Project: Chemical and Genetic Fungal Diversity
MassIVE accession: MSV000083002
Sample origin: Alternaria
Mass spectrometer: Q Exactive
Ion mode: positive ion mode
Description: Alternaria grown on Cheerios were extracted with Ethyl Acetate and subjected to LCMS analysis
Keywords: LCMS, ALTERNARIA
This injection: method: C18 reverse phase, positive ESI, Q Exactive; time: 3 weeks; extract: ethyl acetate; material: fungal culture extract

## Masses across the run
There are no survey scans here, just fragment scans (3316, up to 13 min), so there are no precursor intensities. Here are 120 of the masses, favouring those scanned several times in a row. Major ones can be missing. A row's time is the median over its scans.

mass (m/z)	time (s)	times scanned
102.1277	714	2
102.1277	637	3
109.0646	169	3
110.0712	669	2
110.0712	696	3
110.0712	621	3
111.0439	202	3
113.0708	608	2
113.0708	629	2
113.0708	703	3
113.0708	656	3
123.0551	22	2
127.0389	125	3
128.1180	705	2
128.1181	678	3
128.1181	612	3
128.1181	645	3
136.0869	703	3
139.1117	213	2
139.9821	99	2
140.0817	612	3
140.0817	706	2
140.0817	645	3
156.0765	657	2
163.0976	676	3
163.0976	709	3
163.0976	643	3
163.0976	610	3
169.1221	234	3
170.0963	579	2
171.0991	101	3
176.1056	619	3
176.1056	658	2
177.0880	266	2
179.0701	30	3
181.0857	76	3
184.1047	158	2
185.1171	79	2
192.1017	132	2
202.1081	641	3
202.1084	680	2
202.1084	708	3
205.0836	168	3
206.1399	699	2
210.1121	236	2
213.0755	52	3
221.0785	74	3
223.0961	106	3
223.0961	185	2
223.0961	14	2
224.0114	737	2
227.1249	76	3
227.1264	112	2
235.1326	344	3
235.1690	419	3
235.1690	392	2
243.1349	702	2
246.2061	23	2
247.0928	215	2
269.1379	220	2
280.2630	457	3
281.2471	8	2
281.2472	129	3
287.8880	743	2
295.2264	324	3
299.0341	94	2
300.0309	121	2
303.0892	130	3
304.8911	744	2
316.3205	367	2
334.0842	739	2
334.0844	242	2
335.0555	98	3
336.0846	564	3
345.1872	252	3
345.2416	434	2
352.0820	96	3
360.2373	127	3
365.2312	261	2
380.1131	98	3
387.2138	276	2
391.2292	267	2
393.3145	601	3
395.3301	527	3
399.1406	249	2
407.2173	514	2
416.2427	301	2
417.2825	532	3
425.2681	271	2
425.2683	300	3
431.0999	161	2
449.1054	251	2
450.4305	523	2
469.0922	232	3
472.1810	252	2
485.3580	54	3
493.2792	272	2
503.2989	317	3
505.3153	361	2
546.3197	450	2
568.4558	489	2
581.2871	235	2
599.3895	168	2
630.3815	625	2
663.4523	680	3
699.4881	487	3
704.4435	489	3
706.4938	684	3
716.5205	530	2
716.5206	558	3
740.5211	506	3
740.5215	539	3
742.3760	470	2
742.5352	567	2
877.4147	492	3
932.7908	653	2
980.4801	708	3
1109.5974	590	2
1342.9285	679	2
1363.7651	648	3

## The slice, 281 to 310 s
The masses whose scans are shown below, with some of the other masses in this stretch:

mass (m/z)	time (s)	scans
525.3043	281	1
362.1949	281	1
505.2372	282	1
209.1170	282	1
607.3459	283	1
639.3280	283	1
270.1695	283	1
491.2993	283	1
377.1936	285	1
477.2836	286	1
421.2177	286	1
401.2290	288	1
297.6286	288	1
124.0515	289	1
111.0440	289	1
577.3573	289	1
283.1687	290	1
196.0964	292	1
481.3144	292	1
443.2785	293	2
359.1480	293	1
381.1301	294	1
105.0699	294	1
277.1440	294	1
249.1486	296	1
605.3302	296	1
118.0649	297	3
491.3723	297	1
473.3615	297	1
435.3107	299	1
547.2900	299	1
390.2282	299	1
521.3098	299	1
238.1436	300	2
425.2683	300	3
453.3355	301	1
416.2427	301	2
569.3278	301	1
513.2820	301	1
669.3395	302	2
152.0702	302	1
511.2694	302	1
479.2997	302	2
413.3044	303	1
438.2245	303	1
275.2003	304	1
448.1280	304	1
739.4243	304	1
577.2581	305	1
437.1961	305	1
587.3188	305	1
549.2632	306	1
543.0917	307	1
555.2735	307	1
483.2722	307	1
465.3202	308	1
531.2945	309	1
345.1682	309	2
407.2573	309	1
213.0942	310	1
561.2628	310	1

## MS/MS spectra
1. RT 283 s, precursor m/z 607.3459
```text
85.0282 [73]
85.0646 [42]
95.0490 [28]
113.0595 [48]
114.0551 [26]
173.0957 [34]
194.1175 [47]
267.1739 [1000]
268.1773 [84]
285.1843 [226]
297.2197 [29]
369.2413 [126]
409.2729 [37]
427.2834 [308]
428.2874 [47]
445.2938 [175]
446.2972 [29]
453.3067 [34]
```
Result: C33H51O10+; most likely C33H50O10 as [M+H]+. No structure assigned. Confidence 0.87. Class: Steroids and steroid derivatives.
Peak formulas, by exact mass: m/z 445.2938 C27H41O5+; m/z 427.2834 C27H39O4+; m/z 369.2413 C24H33O3+; m/z 285.1843 C19H25O2+; m/z 267.1739 C19H23O+; m/z 113.0595 C6H9O2+; m/z 85.0646 C5H9O+; m/z 85.0282 C4H5O2+

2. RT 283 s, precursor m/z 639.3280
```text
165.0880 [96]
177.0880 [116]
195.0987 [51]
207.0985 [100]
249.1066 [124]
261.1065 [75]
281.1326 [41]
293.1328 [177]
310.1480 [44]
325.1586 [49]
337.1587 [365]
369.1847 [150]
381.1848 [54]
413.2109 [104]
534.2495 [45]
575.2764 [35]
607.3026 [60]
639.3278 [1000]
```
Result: Mass differences fit CH4O to 607.3026. No confident formula. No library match.

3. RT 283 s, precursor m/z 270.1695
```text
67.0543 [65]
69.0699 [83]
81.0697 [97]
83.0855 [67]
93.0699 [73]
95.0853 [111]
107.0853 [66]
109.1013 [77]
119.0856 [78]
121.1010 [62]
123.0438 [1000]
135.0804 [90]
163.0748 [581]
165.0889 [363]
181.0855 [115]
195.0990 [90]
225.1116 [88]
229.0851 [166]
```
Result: C14H24NO4+; most likely C14H20O4 as [M+NH4]+. No structure assigned. Confidence 0.88.
Candidates for C14H20O4 [M+NH4]+, with the chance of each: 1-(3,4-dihydroxyphenyl)-5-hydroxyoctan-3-one, CCCC(O)CC(=O)CCc1ccc(O)c(O)c1, p=38%; not listed, p=62%
Peak formulas, by exact mass: m/z 225.1116 C12H17O4+ (C2H7N lost); m/z 181.0855 C10H13O3+ (C4H11NO lost); m/z 135.0804 C9H11O+; m/z 123.0438 C7H7O2+; m/z 121.1010 C9H13+; m/z 119.0856 C9H11+; m/z 109.1013 C8H13+; m/z 107.0853 C8H11+; m/z 95.0853 C7H11+; m/z 93.0699 C7H9+; m/z 83.0855 C6H11+; m/z 81.0697 C6H9+; m/z 69.0699 C5H9+; m/z 67.0543 C5H7+

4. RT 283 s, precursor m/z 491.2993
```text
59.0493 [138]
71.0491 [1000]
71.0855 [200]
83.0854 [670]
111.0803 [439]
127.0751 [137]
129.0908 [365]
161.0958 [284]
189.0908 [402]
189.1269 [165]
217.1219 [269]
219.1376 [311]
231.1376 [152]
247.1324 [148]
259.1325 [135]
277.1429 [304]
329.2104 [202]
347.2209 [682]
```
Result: Tentative composition C28H43O7+. Confidence 0.81.
Peak formulas, by exact mass: m/z 347.2209 C21H31O4+; m/z 329.2104 C21H29O3+; m/z 277.1429 C16H21O4+; m/z 259.1325 C16H19O3+; m/z 247.1324 C15H19O3+; m/z 231.1376 C15H19O2+; m/z 219.1376 C14H19O2+; m/z 217.1219 C14H17O2+; m/z 189.1269 C13H17O+; m/z 189.0908 C12H13O2+; m/z 161.0958 C11H13O+; m/z 129.0908 C7H13O2+; m/z 127.0751 C7H11O2+; m/z 111.0803 C7H11O+; m/z 83.0854 C6H11+; m/z 71.0855 C5H11+; m/z 71.0491 C4H7O+; m/z 59.0493 C3H7O+

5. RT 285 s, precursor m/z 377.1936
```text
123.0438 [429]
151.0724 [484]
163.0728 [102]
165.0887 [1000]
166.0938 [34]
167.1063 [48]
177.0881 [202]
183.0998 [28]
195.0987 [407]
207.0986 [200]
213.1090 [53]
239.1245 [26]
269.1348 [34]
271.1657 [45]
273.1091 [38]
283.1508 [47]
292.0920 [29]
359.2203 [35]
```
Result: C19H30NaO6+; most likely C19H30O6 as [M+Na]+. No structure assigned. This scan alone may not settle the call. Confidence 0.85.
Peak formulas, by exact mass: m/z 283.1508 C13H24NaO5+ (C6H6O lost); m/z 271.1657 C16H24NaO2+; m/z 213.1090 C9H18NaO4+; m/z 207.0986 C10H16NaO3+; m/z 195.0987 C9H16NaO3+; m/z 177.0881 C9H14NaO2+; m/z 167.1063 C10H15O2+; m/z 165.0887 C8H14NaO2+; m/z 163.0728 C8H12NaO2+; m/z 151.0724 C7H12NaO2+; m/z 123.0438 C7H7O2+

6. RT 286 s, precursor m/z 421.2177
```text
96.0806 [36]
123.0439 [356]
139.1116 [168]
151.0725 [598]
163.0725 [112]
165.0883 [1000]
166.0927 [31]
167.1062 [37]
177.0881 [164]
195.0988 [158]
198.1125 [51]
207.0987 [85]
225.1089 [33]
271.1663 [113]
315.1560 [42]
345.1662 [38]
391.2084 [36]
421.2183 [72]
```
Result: Tentative composition C21H34NaO7+. This scan alone may not settle the call. Confidence 0.56.
Peak formulas, by exact mass: m/z 421.2183 C21H34NaO7+ (precursor); m/z 315.1560 C17H24NaO4+; m/z 271.1663 C16H24NaO2+; m/z 207.0987 C10H16NaO3+; m/z 195.0988 C9H16NaO3+; m/z 177.0881 C9H14NaO2+; m/z 165.0883 C8H14NaO2+; m/z 163.0725 C8H12NaO2+; m/z 151.0725 C7H12NaO2+; m/z 139.1116 C9H15O+; m/z 123.0439 C7H7O2+

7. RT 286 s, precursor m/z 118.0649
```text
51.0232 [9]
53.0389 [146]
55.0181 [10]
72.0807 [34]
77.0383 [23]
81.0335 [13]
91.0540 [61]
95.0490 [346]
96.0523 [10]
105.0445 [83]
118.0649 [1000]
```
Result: Ion formula C8H8N+; adduct and structure open.

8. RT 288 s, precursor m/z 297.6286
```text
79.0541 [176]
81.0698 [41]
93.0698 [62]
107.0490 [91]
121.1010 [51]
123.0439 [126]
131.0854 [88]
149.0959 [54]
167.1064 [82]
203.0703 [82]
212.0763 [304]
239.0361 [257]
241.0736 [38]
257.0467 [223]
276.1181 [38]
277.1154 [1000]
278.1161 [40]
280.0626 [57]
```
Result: Fragments with one fitting formula: 93.0698 C7H9+, 79.0541 C6H7+. No confident formula. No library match.

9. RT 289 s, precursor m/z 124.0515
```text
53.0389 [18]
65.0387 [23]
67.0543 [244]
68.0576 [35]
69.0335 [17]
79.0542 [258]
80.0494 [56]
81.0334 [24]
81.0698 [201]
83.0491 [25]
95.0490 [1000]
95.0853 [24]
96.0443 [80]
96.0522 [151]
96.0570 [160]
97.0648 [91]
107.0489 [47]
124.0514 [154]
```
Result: Mass differences fit CO to 96.0570. Fragments with one fitting formula: 96.0443 C5H6NO+, 95.0490 C6H7O+, 80.0494 C5H6N+, 79.0542 C6H7+, 67.0543 C5H7+. No confident formula. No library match.

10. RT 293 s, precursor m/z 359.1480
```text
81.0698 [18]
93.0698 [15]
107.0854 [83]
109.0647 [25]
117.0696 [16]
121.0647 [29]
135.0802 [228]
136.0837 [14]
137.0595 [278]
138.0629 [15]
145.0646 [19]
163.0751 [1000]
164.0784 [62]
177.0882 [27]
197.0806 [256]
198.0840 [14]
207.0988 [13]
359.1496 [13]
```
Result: C20H23O6+; most likely C20H22O6 as [M+H]+. No structure assigned. Confidence 0.71.
Peak formulas, by exact mass: m/z 359.1496 C20H23O6+ (precursor); m/z 197.0806 C10H13O4+; m/z 163.0751 C10H11O2+; m/z 137.0595 C8H9O2+; m/z 135.0802 C9H11O+; m/z 107.0854 C8H11+

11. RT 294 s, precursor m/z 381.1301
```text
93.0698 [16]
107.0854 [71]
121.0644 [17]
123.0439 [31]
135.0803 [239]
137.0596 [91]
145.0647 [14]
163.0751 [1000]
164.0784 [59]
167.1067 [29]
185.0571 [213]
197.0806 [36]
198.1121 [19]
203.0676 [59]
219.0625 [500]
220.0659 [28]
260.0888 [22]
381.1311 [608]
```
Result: Appears at about the same time as scan 10, and the two masses fit one molecule, C20H22O6, as [M+H]+ there and [M+Na]+ here. The ion is then C20H22NaO6+.
Peak formulas, by exact mass: m/z 381.1311 C20H22NaO6+ (precursor); m/z 219.0625 C10H12NaO4+; m/z 203.0676 C10H12NaO3+; m/z 185.0571 C10H10NaO2+; m/z 163.0751 C10H11O2+; m/z 137.0596 C8H9O2+; m/z 135.0803 C9H11O+; m/z 107.0854 C8H11+

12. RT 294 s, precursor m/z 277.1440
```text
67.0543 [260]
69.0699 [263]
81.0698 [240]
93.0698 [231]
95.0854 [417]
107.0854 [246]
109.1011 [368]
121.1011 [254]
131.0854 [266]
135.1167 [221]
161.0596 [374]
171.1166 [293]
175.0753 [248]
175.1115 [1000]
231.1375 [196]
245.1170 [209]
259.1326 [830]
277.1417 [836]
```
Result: Tentative composition C16H21O4+. Confidence 0.76.
Peak formulas, by exact mass: m/z 277.1417 C16H21O4+ (precursor); m/z 259.1326 C16H19O3+ (H2O lost); m/z 245.1170 C15H17O3+ (CH4O lost); m/z 231.1375 C15H19O2+ (CH2O2 lost); m/z 175.1115 C12H15O+; m/z 175.0753 C11H11O2+; m/z 171.1166 C13H15+; m/z 161.0596 C10H9O2+; m/z 135.1167 C10H15+; m/z 131.0854 C10H11+; m/z 121.1011 C9H13+; m/z 109.1011 C8H13+; m/z 107.0854 C8H11+; m/z 95.0854 C7H11+; m/z 93.0698 C7H9+; m/z 81.0698 C6H9+; m/z 69.0699 C5H9+; m/z 67.0543 C5H7+

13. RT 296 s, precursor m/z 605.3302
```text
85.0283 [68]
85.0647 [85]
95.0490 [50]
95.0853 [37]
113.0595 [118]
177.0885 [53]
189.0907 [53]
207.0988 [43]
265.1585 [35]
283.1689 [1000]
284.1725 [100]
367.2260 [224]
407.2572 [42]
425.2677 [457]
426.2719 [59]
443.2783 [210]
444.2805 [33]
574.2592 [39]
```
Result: C33H49O10+; most likely C33H48O10 as [M+H]+. No structure assigned. Confidence 0.87.
Peak formulas, by exact mass: m/z 443.2783 C27H39O5+; m/z 425.2677 C27H37O4+; m/z 407.2572 C27H35O3+; m/z 367.2260 C24H31O3+; m/z 283.1689 C19H23O2+; m/z 189.0907 C12H13O2+; m/z 113.0595 C6H9O2+; m/z 95.0490 C6H7O+; m/z 85.0647 C5H9O+; m/z 85.0283 C4H5O2+

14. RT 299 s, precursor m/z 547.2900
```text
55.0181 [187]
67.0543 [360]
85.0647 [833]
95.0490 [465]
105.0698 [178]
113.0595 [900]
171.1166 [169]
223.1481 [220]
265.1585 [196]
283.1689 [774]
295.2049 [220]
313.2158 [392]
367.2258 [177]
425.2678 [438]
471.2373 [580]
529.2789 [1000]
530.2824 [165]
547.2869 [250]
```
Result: C30H43O9+; most likely C30H42O9 as [M+H]+. No structure assigned. Confidence 0.79.
Peak formulas, by exact mass: m/z 547.2869 C30H43O9+ (precursor); m/z 529.2789 C30H41O8+ (H2O lost); m/z 471.2373 C27H35O7+ (C3H8O2 lost); m/z 425.2678 C27H37O4+; m/z 367.2258 C24H31O3+; m/z 313.2158 C21H29O2+; m/z 295.2049 C21H27O+; m/z 283.1689 C19H23O2+; m/z 265.1585 C19H21O+; m/z 223.1481 C17H19+; m/z 171.1166 C13H15+; m/z 113.0595 C6H9O2+; m/z 105.0698 C8H9+; m/z 95.0490 C6H7O+; m/z 85.0647 C5H9O+; m/z 67.0543 C5H7+; m/z 55.0181 C3H3O+

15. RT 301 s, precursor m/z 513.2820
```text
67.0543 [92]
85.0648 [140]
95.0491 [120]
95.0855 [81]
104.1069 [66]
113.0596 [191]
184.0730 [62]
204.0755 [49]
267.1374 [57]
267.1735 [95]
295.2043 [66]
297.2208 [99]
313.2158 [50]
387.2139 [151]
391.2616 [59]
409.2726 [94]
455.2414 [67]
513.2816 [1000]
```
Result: Fragments with one fitting formula: 113.0596 C6H9O2+, 104.1069 C5H14NO+, 95.0855 C7H11+, 95.0491 C6H7O+, 85.0648 C5H9O+, 67.0543 C5H7+. Often a marker: 104.1069 (choline); isomers are possible. No confident formula. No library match.

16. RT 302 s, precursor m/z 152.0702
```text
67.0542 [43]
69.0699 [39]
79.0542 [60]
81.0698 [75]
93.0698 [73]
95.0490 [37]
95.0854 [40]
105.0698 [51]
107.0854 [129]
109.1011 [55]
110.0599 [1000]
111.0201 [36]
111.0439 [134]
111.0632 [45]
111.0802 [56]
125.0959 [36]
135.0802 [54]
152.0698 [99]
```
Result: C8H10NO2+; most likely C8H9NO2 as [M+H]+. No structure assigned. Confidence 0.83.
Candidates for C8H9NO2 [M+H]+, with the chance of each: Acetaminophen, CC(=O)Nc1ccc(O)cc1, p=50%; 3-Acetamidophenol, CC(=O)Nc1cccc(O)c1, p=13%; N-(6-oxocyclohexa-1,4-dien-1-yl)acetamide, CC(=O)NC1=CCC=CC1=O, p=3%; not listed, p=34%
Peak formulas, by exact mass: m/z 152.0698 C8H10NO2+ (precursor); m/z 111.0439 C6H7O2+ (C2H3N lost); m/z 110.0599 C6H8NO+ (C2H2O lost); m/z 93.0698 C7H9+ (CHNO2 lost); m/z 81.0698 C6H9+ (C2HNO2 lost); m/z 79.0542 C6H7+ (C2H3NO2 lost); m/z 67.0542 C5H7+ (C3H3NO2 lost)

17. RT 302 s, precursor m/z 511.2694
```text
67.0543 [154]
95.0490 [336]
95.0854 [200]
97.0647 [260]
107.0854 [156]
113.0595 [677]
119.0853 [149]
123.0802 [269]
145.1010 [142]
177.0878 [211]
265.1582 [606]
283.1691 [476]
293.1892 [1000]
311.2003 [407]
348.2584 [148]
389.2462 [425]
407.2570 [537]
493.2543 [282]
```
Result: Fragments with one fitting formula: 145.1010 C11H13+, 123.0802 C8H11O+, 119.0853 C9H11+, 113.0595 C6H9O2+, 107.0854 C8H11+, 97.0647 C6H9O+, 95.0854 C7H11+, 95.0490 C6H7O+, 67.0543 C5H7+. Candidate ion formulas, none certain: C30H39O7+, score 0.17; C31H35N4O3+, score 0.11. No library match.

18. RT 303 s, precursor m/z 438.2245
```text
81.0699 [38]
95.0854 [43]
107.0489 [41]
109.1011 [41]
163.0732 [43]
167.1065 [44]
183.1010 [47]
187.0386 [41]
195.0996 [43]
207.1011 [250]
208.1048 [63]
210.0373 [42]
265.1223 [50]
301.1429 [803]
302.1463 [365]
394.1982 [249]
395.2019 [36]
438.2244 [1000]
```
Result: C24H33NNaO5+; most likely C24H33NO5 as [M+Na]+. No structure assigned. This scan alone may not settle the call. Confidence 0.86.
Peak formulas, by exact mass: m/z 438.2244 C24H33NNaO5+ (precursor); m/z 394.1982 C22H29NNaO4+ (C2H4O lost); m/z 301.1429 C18H21O4+; m/z 265.1223 C18H17O2+; m/z 210.0373 C7H9NNaO5+; m/z 207.1011 C12H15O3+; m/z 195.0996 C9H16NaO3+; m/z 187.0386 C11H7O3+; m/z 183.1010 C10H15O3+; m/z 167.1065 C10H15O2+; m/z 163.0732 C8H12NaO2+; m/z 109.1011 C8H13+; m/z 107.0489 C7H7O+; m/z 95.0854 C7H11+; m/z 81.0699 C6H9+

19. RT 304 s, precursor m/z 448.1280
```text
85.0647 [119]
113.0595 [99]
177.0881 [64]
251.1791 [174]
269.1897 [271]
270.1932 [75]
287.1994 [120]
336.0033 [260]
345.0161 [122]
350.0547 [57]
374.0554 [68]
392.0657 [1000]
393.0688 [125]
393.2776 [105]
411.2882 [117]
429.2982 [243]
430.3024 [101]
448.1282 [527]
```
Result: Reads as metal adduct ion. Confidence 0.50.

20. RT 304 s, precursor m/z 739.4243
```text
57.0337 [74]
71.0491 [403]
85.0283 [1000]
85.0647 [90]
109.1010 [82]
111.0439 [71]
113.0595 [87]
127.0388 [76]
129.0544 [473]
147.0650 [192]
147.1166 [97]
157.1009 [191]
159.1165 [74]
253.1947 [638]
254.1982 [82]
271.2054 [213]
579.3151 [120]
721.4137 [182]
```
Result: Tentatively CC1OC(OC2C(OC3CCC4(C)C(=CCC5C4CCC4(C)C5CC5OC6(CCC(CO)CO6)C(C)C54)C3)OC(CO)C(O)C2O)C(O)C(O)C1O or a related isomer (C39H62O13, [M+H]+). Confidence 0.52.
Peak formulas, by exact mass: m/z 721.4137 C39H61O12+ (H2O lost); m/z 579.3151 C31H47O10+; m/z 271.2054 C19H27O+; m/z 253.1947 C19H25+; m/z 159.1165 C12H15+; m/z 157.1009 C12H13+; m/z 147.1166 C11H15+; m/z 147.0650 C6H11O4+; m/z 129.0544 C6H9O3+; m/z 127.0388 C6H7O3+; m/z 113.0595 C6H9O2+; m/z 111.0439 C6H7O2+; m/z 109.1010 C8H13+; m/z 85.0647 C5H9O+; m/z 85.0283 C4H5O2+; m/z 71.0491 C4H7O+; m/z 57.0337 C3H5O+

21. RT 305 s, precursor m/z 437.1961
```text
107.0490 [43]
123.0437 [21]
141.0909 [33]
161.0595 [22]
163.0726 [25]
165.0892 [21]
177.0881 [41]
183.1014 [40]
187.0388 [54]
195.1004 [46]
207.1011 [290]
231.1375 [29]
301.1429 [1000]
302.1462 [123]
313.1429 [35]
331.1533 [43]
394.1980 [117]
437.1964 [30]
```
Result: C26H29O6+; most likely C26H28O6 as [M+H]+. No structure assigned. Confidence 0.85.
Peak formulas, by exact mass: m/z 437.1964 C26H29O6+ (precursor); m/z 331.1533 C19H23O5+; m/z 301.1429 C18H21O4+; m/z 207.1011 C12H15O3+; m/z 195.1004 C11H15O3+; m/z 187.0388 C11H7O3+; m/z 107.0490 C7H7O+

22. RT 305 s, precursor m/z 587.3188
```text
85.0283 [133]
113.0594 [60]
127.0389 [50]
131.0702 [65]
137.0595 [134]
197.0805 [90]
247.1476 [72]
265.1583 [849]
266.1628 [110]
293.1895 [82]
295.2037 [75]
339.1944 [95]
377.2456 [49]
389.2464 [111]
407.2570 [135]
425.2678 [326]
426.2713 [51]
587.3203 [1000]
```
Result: Ion formula C33H47O9+; adduct and structure open. Confidence 0.98.
Peak formulas, by exact mass: m/z 587.3203 C33H47O9+ (precursor); m/z 425.2678 C27H37O4+; m/z 407.2570 C27H35O3+; m/z 389.2464 C27H33O2+; m/z 339.1944 C22H27O3+; m/z 293.1895 C21H25O+; m/z 265.1583 C19H21O+; m/z 247.1476 C19H19+; m/z 197.0805 C10H13O4+; m/z 137.0595 C8H9O2+; m/z 131.0702 C6H11O3+; m/z 127.0389 C6H7O3+; m/z 113.0594 C6H9O2+; m/z 85.0283 C4H5O2+

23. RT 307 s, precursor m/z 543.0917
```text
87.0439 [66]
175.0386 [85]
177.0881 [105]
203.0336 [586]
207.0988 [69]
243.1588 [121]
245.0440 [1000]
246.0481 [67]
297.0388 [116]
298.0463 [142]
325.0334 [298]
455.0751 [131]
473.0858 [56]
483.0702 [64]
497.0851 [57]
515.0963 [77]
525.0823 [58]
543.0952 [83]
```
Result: C29H19O11+; most likely C29H18O11 as [M+H]+. No structure assigned. Confidence 0.87.
Peak formulas, by exact mass: m/z 543.0952 C29H19O11+ (precursor); m/z 525.0823 C29H17O10+ (H2O lost); m/z 515.0963 C28H19O10+ (CO lost); m/z 497.0851 C28H17O9+ (CH2O2 lost); m/z 483.0702 C27H15O9+ (C2H4O2 lost); m/z 473.0858 C26H17O9+ (C3H2O2 lost); m/z 455.0751 C26H15O8+ (C3H4O3 lost); m/z 325.0334 C17H9O7+; m/z 298.0463 C16H10O6+•; m/z 297.0388 C16H9O6+; m/z 245.0440 C13H9O5+; m/z 203.0336 C11H7O4+; m/z 175.0386 C10H7O3+

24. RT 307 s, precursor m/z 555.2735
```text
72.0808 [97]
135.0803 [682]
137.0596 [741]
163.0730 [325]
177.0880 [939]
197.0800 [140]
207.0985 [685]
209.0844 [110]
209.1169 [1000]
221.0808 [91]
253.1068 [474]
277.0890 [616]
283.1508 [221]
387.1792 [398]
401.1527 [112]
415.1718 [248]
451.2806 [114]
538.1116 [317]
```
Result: Fragments with one fitting formula: 137.0596 C8H9O2+, 135.0803 C9H11O+, 72.0808 C4H10N+. No confident formula. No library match.

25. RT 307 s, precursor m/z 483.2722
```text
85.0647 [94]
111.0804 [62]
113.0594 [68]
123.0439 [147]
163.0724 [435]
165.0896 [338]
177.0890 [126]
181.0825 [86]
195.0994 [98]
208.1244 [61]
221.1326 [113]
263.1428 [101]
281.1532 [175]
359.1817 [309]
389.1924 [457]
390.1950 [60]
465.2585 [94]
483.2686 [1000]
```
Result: Fragments with one fitting formula: 123.0439 C7H7O2+, 113.0594 C6H9O2+, 111.0804 C7H11O+, 85.0647 C5H9O+. No confident formula. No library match.

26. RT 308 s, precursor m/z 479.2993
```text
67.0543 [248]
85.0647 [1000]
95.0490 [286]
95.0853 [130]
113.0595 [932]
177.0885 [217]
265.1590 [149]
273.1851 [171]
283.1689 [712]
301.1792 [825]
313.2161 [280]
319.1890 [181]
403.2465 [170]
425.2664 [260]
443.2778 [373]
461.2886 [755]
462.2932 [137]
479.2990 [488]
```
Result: C27H43O7+; most likely C27H42O7 as [M+H]+. No structure assigned. Confidence 0.87.
Peak formulas, by exact mass: m/z 479.2990 C27H43O7+ (precursor); m/z 461.2886 C27H41O6+ (H2O lost); m/z 443.2778 C27H39O5+ (2 H2O lost); m/z 403.2465 C24H35O5+ (C3H8O2 lost); m/z 319.1890 C19H27O4+; m/z 313.2161 C21H29O2+; m/z 301.1792 C19H25O3+; m/z 273.1851 C18H25O2+; m/z 113.0595 C6H9O2+; m/z 95.0853 C7H11+; m/z 95.0490 C6H7O+; m/z 85.0647 C5H9O+; m/z 67.0543 C5H7+

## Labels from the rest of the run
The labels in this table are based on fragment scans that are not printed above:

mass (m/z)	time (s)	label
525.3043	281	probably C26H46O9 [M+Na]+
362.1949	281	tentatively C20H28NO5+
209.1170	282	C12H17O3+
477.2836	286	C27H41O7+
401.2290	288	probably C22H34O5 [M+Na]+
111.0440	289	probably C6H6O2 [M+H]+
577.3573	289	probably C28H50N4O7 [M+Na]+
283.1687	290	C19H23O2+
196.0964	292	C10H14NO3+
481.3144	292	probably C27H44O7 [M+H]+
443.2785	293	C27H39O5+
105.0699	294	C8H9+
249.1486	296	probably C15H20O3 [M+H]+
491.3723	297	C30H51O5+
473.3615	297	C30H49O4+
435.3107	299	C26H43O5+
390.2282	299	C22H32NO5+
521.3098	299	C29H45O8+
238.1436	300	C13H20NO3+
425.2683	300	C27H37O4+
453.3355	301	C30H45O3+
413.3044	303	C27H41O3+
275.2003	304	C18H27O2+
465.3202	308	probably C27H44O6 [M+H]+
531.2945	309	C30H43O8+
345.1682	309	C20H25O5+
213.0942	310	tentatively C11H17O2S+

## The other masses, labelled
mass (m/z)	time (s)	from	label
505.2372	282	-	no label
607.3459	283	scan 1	probably C33H50O10 [M+H]+
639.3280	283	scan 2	no label
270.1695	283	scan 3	probably C14H20O4 [M+NH4]+
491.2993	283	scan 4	tentatively C28H43O7+
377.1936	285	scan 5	probably C19H30O6 [M+Na]+
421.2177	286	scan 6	tentatively C21H34NaO7+
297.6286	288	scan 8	no label
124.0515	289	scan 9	no label
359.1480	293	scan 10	probably C20H22O6 [M+H]+
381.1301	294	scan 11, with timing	probably [M+Na]+ of the molecule that gives 359.1480 (C20H22O6)
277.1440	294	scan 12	tentatively C16H21O4+
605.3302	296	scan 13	probably C33H48O10 [M+H]+
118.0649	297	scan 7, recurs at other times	probably C8H8N+ (perhaps background, or a peak's tail)
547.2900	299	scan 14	probably C30H42O9 [M+H]+
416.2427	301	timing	probably [M+H]+ of the molecule that gives 438.2245 (C24H33NO5)
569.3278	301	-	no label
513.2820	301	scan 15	no label
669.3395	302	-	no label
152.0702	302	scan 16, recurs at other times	probably C8H9NO2 [M+H]+ (perhaps background, or a peak's tail)
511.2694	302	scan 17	no label
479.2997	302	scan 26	probably C27H42O7 [M+H]+
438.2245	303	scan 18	probably C24H33NO5 [M+Na]+
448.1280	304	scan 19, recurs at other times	probably a metal adduct ion (perhaps background, or a peak's tail)
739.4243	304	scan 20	tentatively CC1OC(OC2C(OC3CCC4(C)C(=CCC5C4CCC4(C)C5CC5OC6(CCC(CO)CO6)C(C)C54)C3)OC(CO)C(O)C2O)C(O)C(O)C1O or an isomer, C39H62O13 [M+H]+
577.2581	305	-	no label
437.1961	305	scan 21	probably C26H28O6 [M+H]+
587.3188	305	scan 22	C33H47O9+
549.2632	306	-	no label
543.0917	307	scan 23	probably C29H18O11 [M+H]+
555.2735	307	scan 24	no label
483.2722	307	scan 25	no label
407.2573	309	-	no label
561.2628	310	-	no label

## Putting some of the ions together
- At 293 s, 2 masses probably come from one molecule, C20H22O6: 359.1480 [M+H]+ and 381.1301 [M+Na]+.
- At 303 s, 2 masses probably come from one molecule, C24H33NO5: 438.2245 [M+Na]+ and 416.2427 [M+H]+.